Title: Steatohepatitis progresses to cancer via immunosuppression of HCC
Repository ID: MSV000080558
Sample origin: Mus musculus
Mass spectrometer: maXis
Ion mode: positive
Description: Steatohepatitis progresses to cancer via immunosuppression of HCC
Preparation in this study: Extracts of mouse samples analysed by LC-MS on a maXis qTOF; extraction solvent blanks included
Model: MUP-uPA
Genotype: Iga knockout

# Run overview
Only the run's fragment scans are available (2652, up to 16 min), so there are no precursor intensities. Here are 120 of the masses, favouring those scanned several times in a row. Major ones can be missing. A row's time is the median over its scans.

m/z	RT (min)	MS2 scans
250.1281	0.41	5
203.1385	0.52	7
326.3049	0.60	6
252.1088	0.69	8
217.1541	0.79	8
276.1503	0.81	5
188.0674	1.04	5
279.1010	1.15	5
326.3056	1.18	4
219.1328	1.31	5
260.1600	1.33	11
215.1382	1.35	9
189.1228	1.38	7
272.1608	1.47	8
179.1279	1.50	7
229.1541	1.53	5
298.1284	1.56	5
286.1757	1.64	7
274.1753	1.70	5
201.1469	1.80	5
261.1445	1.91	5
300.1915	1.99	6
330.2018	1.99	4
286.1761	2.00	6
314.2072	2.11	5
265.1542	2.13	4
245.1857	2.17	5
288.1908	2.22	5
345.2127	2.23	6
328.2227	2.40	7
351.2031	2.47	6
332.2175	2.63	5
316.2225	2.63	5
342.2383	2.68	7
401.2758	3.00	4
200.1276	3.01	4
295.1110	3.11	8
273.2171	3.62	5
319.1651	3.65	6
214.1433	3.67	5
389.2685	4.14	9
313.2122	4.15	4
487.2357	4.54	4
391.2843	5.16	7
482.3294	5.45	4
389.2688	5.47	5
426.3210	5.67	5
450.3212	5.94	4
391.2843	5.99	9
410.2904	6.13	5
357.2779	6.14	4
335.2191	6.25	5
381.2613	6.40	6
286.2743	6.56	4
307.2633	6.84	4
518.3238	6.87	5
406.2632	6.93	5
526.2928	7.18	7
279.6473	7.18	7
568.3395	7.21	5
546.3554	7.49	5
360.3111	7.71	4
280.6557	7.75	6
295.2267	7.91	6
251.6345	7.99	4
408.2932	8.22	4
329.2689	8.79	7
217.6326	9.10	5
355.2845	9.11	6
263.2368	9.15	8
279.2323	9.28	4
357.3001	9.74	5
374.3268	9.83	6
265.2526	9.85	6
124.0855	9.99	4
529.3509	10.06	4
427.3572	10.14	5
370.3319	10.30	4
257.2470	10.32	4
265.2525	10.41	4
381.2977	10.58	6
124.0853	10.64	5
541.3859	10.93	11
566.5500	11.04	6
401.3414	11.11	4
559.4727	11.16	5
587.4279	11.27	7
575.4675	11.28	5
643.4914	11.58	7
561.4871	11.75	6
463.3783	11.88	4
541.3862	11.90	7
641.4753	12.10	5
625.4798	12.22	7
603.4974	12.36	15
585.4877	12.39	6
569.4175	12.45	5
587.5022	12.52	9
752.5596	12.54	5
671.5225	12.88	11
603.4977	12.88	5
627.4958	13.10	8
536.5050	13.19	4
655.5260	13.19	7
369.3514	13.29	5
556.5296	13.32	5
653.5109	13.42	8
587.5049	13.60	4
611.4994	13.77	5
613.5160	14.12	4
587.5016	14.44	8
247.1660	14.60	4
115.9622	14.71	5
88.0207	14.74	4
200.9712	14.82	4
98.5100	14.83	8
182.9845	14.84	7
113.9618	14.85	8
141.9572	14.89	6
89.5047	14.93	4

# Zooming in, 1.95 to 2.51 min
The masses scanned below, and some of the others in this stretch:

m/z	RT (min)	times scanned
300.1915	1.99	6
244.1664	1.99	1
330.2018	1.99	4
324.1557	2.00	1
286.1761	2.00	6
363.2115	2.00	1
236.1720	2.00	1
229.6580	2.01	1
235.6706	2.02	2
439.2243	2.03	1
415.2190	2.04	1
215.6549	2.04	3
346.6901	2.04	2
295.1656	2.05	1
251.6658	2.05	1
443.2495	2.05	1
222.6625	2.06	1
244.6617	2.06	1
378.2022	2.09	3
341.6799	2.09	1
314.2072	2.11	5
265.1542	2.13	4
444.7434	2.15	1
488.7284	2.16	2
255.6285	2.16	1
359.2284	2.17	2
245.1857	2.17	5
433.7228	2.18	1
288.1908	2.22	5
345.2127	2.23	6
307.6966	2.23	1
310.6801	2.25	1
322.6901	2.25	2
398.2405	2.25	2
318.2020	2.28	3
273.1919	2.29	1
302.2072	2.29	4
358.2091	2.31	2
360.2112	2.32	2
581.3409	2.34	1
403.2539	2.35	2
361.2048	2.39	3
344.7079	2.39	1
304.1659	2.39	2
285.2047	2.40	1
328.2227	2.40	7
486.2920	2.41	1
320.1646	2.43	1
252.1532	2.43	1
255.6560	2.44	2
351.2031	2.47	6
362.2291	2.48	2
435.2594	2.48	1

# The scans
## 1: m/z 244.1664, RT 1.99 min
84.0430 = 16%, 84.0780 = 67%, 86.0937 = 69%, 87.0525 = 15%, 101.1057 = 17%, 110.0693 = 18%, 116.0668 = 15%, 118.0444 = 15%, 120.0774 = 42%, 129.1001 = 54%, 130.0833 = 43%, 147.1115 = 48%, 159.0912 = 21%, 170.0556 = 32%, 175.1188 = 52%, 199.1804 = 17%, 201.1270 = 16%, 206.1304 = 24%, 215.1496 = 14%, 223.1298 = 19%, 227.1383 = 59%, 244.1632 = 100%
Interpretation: Ion formula C11H22N3O3+; adduct and structure open. A better scan would help confirm this.

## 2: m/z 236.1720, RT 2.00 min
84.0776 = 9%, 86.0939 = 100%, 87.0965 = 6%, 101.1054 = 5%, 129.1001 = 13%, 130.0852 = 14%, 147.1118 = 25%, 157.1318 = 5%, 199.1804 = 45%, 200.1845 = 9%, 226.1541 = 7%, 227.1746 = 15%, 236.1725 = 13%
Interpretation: Small ions: 147.1118 C6H15N2O2+. No formula scored well. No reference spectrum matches.

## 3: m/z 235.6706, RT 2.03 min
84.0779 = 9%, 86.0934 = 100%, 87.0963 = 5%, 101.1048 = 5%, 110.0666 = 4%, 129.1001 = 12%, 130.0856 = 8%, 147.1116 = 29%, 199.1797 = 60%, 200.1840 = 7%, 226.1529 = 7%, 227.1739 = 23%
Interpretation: No formula scored well. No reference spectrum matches.

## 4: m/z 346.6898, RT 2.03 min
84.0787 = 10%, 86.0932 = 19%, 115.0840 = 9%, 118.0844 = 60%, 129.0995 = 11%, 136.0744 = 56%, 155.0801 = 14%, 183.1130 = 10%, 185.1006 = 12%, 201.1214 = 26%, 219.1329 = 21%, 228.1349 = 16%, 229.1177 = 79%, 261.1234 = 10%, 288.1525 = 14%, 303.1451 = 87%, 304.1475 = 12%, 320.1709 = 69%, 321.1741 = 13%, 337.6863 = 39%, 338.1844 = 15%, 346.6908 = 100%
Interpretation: No formula scored well. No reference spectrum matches.

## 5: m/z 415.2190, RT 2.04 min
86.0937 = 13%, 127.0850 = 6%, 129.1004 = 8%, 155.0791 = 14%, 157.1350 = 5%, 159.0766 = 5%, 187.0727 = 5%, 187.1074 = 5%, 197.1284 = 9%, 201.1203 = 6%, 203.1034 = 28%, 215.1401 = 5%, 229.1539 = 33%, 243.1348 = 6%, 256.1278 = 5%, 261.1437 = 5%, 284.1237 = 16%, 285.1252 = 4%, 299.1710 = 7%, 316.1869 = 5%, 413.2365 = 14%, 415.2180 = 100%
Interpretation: Likely formula C18H30N4O7 ([M+H]+, ion C18H31N4O7+). A better scan would help confirm this.
Peak formulas, by exact mass:
- 415.2180 precursor
- 261.1437 C11H21N2O5+
- 256.1278 C11H18N3O4+
- 229.1539 C11H21N2O3+
- 215.1401 C13H17N3+•
- 203.1034 C11H13N3O+•
- 197.1284 C10H17N2O2+
- 187.1074 C8H15N2O3+
- 187.0727 C10H9N3O+•
- 159.0766 C6H11N2O3+
- 127.0850 C6H11N2O+

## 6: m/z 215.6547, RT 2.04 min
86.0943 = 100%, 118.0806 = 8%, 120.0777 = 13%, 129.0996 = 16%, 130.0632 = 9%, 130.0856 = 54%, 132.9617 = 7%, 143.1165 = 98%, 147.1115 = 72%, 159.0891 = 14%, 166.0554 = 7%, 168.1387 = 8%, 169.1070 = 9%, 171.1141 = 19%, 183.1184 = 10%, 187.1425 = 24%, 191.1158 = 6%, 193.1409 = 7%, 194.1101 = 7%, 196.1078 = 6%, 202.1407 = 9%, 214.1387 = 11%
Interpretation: No formula scored well. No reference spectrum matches.

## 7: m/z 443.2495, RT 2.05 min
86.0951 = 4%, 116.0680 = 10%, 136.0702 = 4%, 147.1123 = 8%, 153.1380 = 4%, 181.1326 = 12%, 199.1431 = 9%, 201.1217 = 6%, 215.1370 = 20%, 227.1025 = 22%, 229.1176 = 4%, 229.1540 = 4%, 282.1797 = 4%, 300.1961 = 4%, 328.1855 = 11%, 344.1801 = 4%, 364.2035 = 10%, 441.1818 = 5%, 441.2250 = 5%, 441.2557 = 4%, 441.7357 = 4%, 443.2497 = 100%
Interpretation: Best ion formula, uncertain: C20H35N4O7+.
Peak formulas, by exact mass:
- 443.2497 precursor
- 344.1801 C15H26N3O6+
- 328.1855 C15H26N3O5+
- 282.1797 C14H24N3O3+
- 229.1540 C11H21N2O3+
- 229.1176 C10H17N2O4+
- 227.1025 C10H15N2O4+
- 215.1370 C10H19N2O3+
- 201.1217 C9H17N2O3+
- 199.1431 C10H19N2O2+
- 181.1326 C10H17N2O+
- 153.1380 C9H17N2+
- 147.1123 C6H15N2O2+
- 136.0702 C3H10N3O3+
- 86.0951 C5H12N+

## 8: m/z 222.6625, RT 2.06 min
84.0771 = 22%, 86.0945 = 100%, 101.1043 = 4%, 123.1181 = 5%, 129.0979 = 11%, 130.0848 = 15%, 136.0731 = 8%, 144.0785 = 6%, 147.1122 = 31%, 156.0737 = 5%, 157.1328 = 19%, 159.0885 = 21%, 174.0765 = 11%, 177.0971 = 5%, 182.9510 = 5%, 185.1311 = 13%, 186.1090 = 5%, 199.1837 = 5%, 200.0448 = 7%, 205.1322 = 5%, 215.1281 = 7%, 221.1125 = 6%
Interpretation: No formula scored well. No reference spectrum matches.

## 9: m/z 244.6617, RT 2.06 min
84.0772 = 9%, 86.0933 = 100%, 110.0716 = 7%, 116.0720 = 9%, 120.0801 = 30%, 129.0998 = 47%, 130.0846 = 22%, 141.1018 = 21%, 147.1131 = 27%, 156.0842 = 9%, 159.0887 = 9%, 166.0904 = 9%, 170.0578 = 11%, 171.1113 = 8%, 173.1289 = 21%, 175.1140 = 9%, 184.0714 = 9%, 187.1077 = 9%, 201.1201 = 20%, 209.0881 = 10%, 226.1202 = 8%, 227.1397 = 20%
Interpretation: No formula scored well. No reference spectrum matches.

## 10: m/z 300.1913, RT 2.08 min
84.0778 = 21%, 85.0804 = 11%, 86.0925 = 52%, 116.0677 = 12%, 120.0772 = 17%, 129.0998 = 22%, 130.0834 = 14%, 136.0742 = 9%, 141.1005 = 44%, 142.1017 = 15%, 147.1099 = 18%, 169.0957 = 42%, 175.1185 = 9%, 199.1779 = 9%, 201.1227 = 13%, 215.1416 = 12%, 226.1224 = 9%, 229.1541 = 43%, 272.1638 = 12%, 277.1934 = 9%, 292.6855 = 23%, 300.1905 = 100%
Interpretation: Ion formula C14H26N3O4+; adduct and structure open. A better scan would help confirm this.

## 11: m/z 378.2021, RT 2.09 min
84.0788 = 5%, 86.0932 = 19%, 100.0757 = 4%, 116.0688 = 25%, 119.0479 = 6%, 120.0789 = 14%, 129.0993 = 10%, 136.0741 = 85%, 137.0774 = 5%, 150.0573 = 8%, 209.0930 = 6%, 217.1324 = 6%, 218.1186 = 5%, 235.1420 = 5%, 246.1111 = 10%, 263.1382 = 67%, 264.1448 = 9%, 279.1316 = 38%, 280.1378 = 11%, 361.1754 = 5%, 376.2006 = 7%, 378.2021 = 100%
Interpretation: Best ion formula, uncertain: C19H28N3O5+. A better scan would help confirm this.
Peak formulas, by exact mass:
- 378.2021 precursor
- 264.1448 C14H20N2O3+•
- 263.1382 C14H19N2O3+
- 246.1111 C14H16NO3+
- 217.1324 C13H17N2O+
- 136.0741 C8H10NO+
- 119.0479 C8H7O+
- 100.0757 C5H10NO+
Structure candidates for C19H27N3O5 [M+H]+, most likely first:
- Val-Tyr-Pro, CC(C)C(N)C(=O)NC(Cc1ccc(O)cc1)C(=O)N1CCCC1C(=O)O: 24%
- Tyr-Val-Pro, CC(C)C(NC(=O)C(N)Cc1ccc(O)cc1)C(=O)N1CCCC1C(=O)O: 3%
- not listed: 73%

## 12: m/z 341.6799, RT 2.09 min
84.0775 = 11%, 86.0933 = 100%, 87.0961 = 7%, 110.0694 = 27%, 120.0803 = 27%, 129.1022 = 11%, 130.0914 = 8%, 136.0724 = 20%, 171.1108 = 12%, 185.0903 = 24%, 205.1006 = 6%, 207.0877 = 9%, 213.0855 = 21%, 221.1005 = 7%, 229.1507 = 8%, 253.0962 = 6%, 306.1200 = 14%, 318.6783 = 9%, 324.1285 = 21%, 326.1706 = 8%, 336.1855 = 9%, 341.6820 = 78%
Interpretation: Small ions: 129.1022 C6H13N2O+, 120.0803 C8H10N+. Possible markers: 120.0803 (phenylalanine immonium). No formula scored well. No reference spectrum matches.

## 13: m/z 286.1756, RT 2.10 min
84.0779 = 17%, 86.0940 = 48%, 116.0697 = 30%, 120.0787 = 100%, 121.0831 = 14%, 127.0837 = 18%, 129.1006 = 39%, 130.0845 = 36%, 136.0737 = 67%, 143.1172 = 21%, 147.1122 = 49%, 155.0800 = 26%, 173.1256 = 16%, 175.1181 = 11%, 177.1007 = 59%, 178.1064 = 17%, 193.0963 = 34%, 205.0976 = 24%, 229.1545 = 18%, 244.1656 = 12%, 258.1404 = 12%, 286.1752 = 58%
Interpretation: Likely formula C13H23N3O4 ([M+H]+, ion C13H24N3O4+).

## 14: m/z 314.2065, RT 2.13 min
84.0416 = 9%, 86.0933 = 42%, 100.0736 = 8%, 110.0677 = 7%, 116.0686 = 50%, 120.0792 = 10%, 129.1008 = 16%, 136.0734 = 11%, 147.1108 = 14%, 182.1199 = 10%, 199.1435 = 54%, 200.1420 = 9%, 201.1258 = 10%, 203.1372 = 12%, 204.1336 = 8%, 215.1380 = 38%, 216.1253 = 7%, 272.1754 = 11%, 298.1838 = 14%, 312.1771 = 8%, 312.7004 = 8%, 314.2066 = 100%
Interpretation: Best ion formula, uncertain: C15H28N3O4+. A better scan would help confirm this.

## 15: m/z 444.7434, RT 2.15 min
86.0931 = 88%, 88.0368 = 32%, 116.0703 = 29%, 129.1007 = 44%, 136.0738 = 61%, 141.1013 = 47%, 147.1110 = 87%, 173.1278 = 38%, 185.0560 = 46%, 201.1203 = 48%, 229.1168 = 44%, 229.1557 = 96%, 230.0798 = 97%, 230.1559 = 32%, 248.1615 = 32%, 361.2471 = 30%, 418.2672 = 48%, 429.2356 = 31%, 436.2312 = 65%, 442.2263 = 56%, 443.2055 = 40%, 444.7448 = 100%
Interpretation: Small ions: 173.1278 C8H17N2O2+, 141.1013 C7H13N2O+, 116.0703 C5H10NO2+. No formula scored well. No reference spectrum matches.

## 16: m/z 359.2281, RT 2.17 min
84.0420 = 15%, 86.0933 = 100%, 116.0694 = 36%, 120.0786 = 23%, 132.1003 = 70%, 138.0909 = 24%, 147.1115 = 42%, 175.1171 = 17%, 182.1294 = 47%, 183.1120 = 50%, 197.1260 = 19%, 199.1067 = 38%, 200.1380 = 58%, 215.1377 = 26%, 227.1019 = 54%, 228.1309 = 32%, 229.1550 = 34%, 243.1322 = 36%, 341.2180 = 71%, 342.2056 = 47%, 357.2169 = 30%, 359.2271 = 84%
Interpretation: Likely formula C16H30N4O5 ([M+H]+, ion C16H31N4O5+). A better scan would help confirm this.
Peak formulas, by exact mass:
- 359.2271 precursor
- 243.1322 C11H19N2O4+
- 227.1019 C10H15N2O4+
- 215.1377 C10H19N2O3+
- 200.1380 C9H18N3O2+
- 199.1067 C9H15N2O3+
- 183.1120 C9H15N2O2+
- 175.1171 C6H15N4O2+
- 147.1115 C6H15N2O2+
- 138.0909 C8H12NO+
- 116.0694 C5H10NO2+

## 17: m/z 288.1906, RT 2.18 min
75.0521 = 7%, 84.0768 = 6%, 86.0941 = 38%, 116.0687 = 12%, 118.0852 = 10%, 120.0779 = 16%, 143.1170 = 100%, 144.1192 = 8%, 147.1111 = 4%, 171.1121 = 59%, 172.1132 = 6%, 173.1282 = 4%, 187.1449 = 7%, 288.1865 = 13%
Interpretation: Likely formula C13H25N3O4 ([M+H]+, ion C13H26N3O4+). A better scan would help confirm this.
Peak formulas, by exact mass:
- 173.1282 C8H17N2O2+
- 171.1121 C8H15N2O2+
- 147.1111 C6H15N2O2+
- 143.1170 C7H15N2O+
- 118.0852 C5H12NO2+
Structure candidates for C13H25N3O4 [M+H]+, most likely first:
- Ile-Gly-Val, CCC(C)C(N)C(=O)NCC(=O)NC(C(=O)O)C(C)C: 10%
- Gly-Ile-Val, CCC(C)C(NC(=O)CN)C(=O)NC(C(=O)O)C(C)C: 6%
- Gly-Leu-Val, CC(C)CC(NC(=O)CN)C(=O)NC(C(=O)O)C(C)C: 4%
- Leu-Gly-Val, CC(C)CC(N)C(=O)NCC(=O)NC(C(=O)O)C(C)C: 4%
- not listed: 76%

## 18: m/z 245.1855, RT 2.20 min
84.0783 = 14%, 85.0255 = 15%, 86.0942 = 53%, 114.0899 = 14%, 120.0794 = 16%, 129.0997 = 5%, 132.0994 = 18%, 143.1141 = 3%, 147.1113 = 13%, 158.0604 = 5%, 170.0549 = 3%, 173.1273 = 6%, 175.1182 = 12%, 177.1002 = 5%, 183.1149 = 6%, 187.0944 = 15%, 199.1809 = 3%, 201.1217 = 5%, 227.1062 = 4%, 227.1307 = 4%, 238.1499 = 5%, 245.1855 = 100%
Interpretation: Best ion formula, uncertain: C12H25N2O3+.

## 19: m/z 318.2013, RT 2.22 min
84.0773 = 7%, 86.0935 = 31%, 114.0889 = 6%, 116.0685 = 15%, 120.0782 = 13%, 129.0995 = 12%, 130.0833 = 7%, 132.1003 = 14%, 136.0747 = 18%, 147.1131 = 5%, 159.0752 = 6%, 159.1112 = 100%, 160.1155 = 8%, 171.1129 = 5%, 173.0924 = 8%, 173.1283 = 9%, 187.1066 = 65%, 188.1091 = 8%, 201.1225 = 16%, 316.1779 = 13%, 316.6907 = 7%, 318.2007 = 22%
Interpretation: Likely formula C14H27N3O5 ([M+H]+, ion C14H28N3O5+). A better scan would help confirm this.
Peak formulas, by exact mass:
- 318.2007 precursor
- 201.1225 C9H17N2O3+
- 187.1066 C8H15N2O3+
- 173.1283 C8H17N2O2+
- 171.1129 C8H15N2O2+
- 159.1112 C7H15N2O2+
- 159.0752 C6H11N2O3+
- 147.1131 C6H15N2O2+
- 136.0747 C8H10NO+

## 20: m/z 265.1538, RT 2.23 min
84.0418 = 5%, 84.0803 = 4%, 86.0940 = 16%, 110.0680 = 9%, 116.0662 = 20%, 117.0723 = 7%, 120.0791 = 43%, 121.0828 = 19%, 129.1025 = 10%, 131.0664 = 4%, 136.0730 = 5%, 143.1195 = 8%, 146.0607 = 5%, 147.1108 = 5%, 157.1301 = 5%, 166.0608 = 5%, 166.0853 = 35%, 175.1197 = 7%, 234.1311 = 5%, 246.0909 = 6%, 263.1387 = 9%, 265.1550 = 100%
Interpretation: Ion formula C14H21N2O3+; adduct and structure open. A better scan would help confirm this.

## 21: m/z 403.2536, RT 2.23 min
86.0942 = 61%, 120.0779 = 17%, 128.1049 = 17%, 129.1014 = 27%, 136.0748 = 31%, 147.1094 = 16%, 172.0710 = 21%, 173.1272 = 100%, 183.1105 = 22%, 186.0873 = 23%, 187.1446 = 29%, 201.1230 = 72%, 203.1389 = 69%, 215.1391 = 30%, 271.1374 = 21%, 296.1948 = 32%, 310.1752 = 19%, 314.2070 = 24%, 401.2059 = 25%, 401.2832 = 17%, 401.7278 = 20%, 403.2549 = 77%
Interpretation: Small ions: 173.1272 C8H17N2O2+, 172.0710 C6H10N3O3+, 136.0748 C8H10NO+, 129.1014 C6H13N2O+. Possible markers: 136.0748 (tyrosine immonium). No formula scored well. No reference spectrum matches.

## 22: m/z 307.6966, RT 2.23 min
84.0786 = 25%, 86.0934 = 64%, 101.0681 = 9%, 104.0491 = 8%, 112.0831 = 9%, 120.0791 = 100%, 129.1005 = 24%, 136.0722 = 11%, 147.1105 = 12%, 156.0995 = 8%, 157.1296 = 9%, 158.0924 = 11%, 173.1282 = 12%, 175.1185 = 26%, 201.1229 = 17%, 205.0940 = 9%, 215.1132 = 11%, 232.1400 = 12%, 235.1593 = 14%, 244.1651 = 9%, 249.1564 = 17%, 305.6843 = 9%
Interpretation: Small ions: 104.0491 C7H6N+. No formula scored well. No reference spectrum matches.

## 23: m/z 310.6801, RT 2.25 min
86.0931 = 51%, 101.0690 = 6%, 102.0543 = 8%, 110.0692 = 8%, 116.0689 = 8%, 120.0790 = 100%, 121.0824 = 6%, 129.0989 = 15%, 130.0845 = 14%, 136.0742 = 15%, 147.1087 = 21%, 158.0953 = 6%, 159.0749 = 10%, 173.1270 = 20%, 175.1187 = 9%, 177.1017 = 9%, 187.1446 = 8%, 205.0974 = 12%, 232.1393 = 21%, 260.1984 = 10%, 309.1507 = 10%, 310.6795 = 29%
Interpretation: Small ions: 102.0543 C4H8NO2+. No formula scored well. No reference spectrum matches.

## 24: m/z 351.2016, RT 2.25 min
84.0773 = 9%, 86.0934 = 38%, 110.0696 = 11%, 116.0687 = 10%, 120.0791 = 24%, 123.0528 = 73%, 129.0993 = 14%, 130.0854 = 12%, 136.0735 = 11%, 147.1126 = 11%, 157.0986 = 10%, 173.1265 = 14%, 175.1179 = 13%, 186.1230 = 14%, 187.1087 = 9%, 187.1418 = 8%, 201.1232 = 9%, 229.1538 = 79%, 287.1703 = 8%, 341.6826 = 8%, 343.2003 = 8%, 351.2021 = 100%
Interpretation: Likely formula C17H26N4O4 ([M+H]+, ion C17H27N4O4+). A better scan would help confirm this.
Peak formulas, by exact mass:
- 351.2021 precursor
- 287.1703 C12H23N4O4+
- 229.1538 C11H21N2O3+
- 201.1232 C9H17N2O3+
- 187.1087 C11H13N3+•
- 186.1230 C8H16N3O2+
- 175.1179 C6H15N4O2+
- 147.1126 C6H15N2O2+
- 136.0735 C6H8N4+•
- 130.0854 C6H12NO2+

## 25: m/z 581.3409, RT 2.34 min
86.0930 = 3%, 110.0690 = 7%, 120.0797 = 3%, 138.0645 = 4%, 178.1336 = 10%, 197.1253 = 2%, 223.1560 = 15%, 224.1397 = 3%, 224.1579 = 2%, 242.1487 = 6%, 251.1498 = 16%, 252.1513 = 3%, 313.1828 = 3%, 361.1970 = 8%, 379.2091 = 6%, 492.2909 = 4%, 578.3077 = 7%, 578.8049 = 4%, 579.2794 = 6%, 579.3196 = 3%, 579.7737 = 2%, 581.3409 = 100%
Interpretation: Likely formula C26H44N8O7 ([M+H]+, ion C26H45N8O7+).
Peak formulas, by exact mass:
- 581.3409 precursor
- 492.2909 C23H38N7O5+
- 361.1970 C17H25N6O3+
- 251.1498 C12H19N4O2+
- 242.1487 C11H20N3O3+
- 224.1397 C13H20O3+•
- 223.1560 C13H21NO2+•
- 178.1336 C10H16N3+
- 120.0797 C8H10N+

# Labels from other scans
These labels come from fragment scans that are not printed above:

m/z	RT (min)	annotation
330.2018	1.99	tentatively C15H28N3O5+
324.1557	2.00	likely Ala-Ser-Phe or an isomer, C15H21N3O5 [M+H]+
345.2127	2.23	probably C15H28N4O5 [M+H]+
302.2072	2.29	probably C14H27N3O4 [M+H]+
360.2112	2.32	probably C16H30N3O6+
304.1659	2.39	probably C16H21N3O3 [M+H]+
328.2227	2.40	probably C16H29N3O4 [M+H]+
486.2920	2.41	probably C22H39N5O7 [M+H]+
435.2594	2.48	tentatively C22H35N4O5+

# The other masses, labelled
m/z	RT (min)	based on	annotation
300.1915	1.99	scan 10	probably C14H26N3O4+
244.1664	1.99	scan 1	probably C11H22N3O3+
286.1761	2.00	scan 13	probably C13H23N3O4 [M+H]+
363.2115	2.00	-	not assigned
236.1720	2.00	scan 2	not assigned
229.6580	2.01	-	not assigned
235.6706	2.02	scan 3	not assigned
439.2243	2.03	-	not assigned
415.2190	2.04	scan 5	probably C18H30N4O7 [M+H]+
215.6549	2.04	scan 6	not assigned
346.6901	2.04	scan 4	not assigned
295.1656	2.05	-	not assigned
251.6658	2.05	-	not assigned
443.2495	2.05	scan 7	tentatively C20H35N4O7+
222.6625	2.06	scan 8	not assigned
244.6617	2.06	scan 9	not assigned
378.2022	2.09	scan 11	tentatively C19H28N3O5+
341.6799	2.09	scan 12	not assigned
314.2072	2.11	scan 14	tentatively C15H28N3O4+
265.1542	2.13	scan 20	probably C14H21N2O3+
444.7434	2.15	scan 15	not assigned
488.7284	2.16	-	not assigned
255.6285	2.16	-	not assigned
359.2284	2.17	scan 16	probably C16H30N4O5 [M+H]+
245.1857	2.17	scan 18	tentatively C12H25N2O3+
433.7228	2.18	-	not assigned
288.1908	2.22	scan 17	probably C13H25N3O4 [M+H]+
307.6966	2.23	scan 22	not assigned
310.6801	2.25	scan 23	not assigned
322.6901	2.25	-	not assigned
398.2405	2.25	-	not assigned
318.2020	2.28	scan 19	probably C14H27N3O5 [M+H]+
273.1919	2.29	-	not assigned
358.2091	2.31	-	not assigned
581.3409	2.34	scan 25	probably C26H44N8O7 [M+H]+
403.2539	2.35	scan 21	not assigned
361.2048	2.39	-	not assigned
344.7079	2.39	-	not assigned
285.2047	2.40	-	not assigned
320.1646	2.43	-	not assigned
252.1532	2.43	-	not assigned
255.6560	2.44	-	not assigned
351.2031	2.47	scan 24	probably C17H26N4O4 [M+H]+
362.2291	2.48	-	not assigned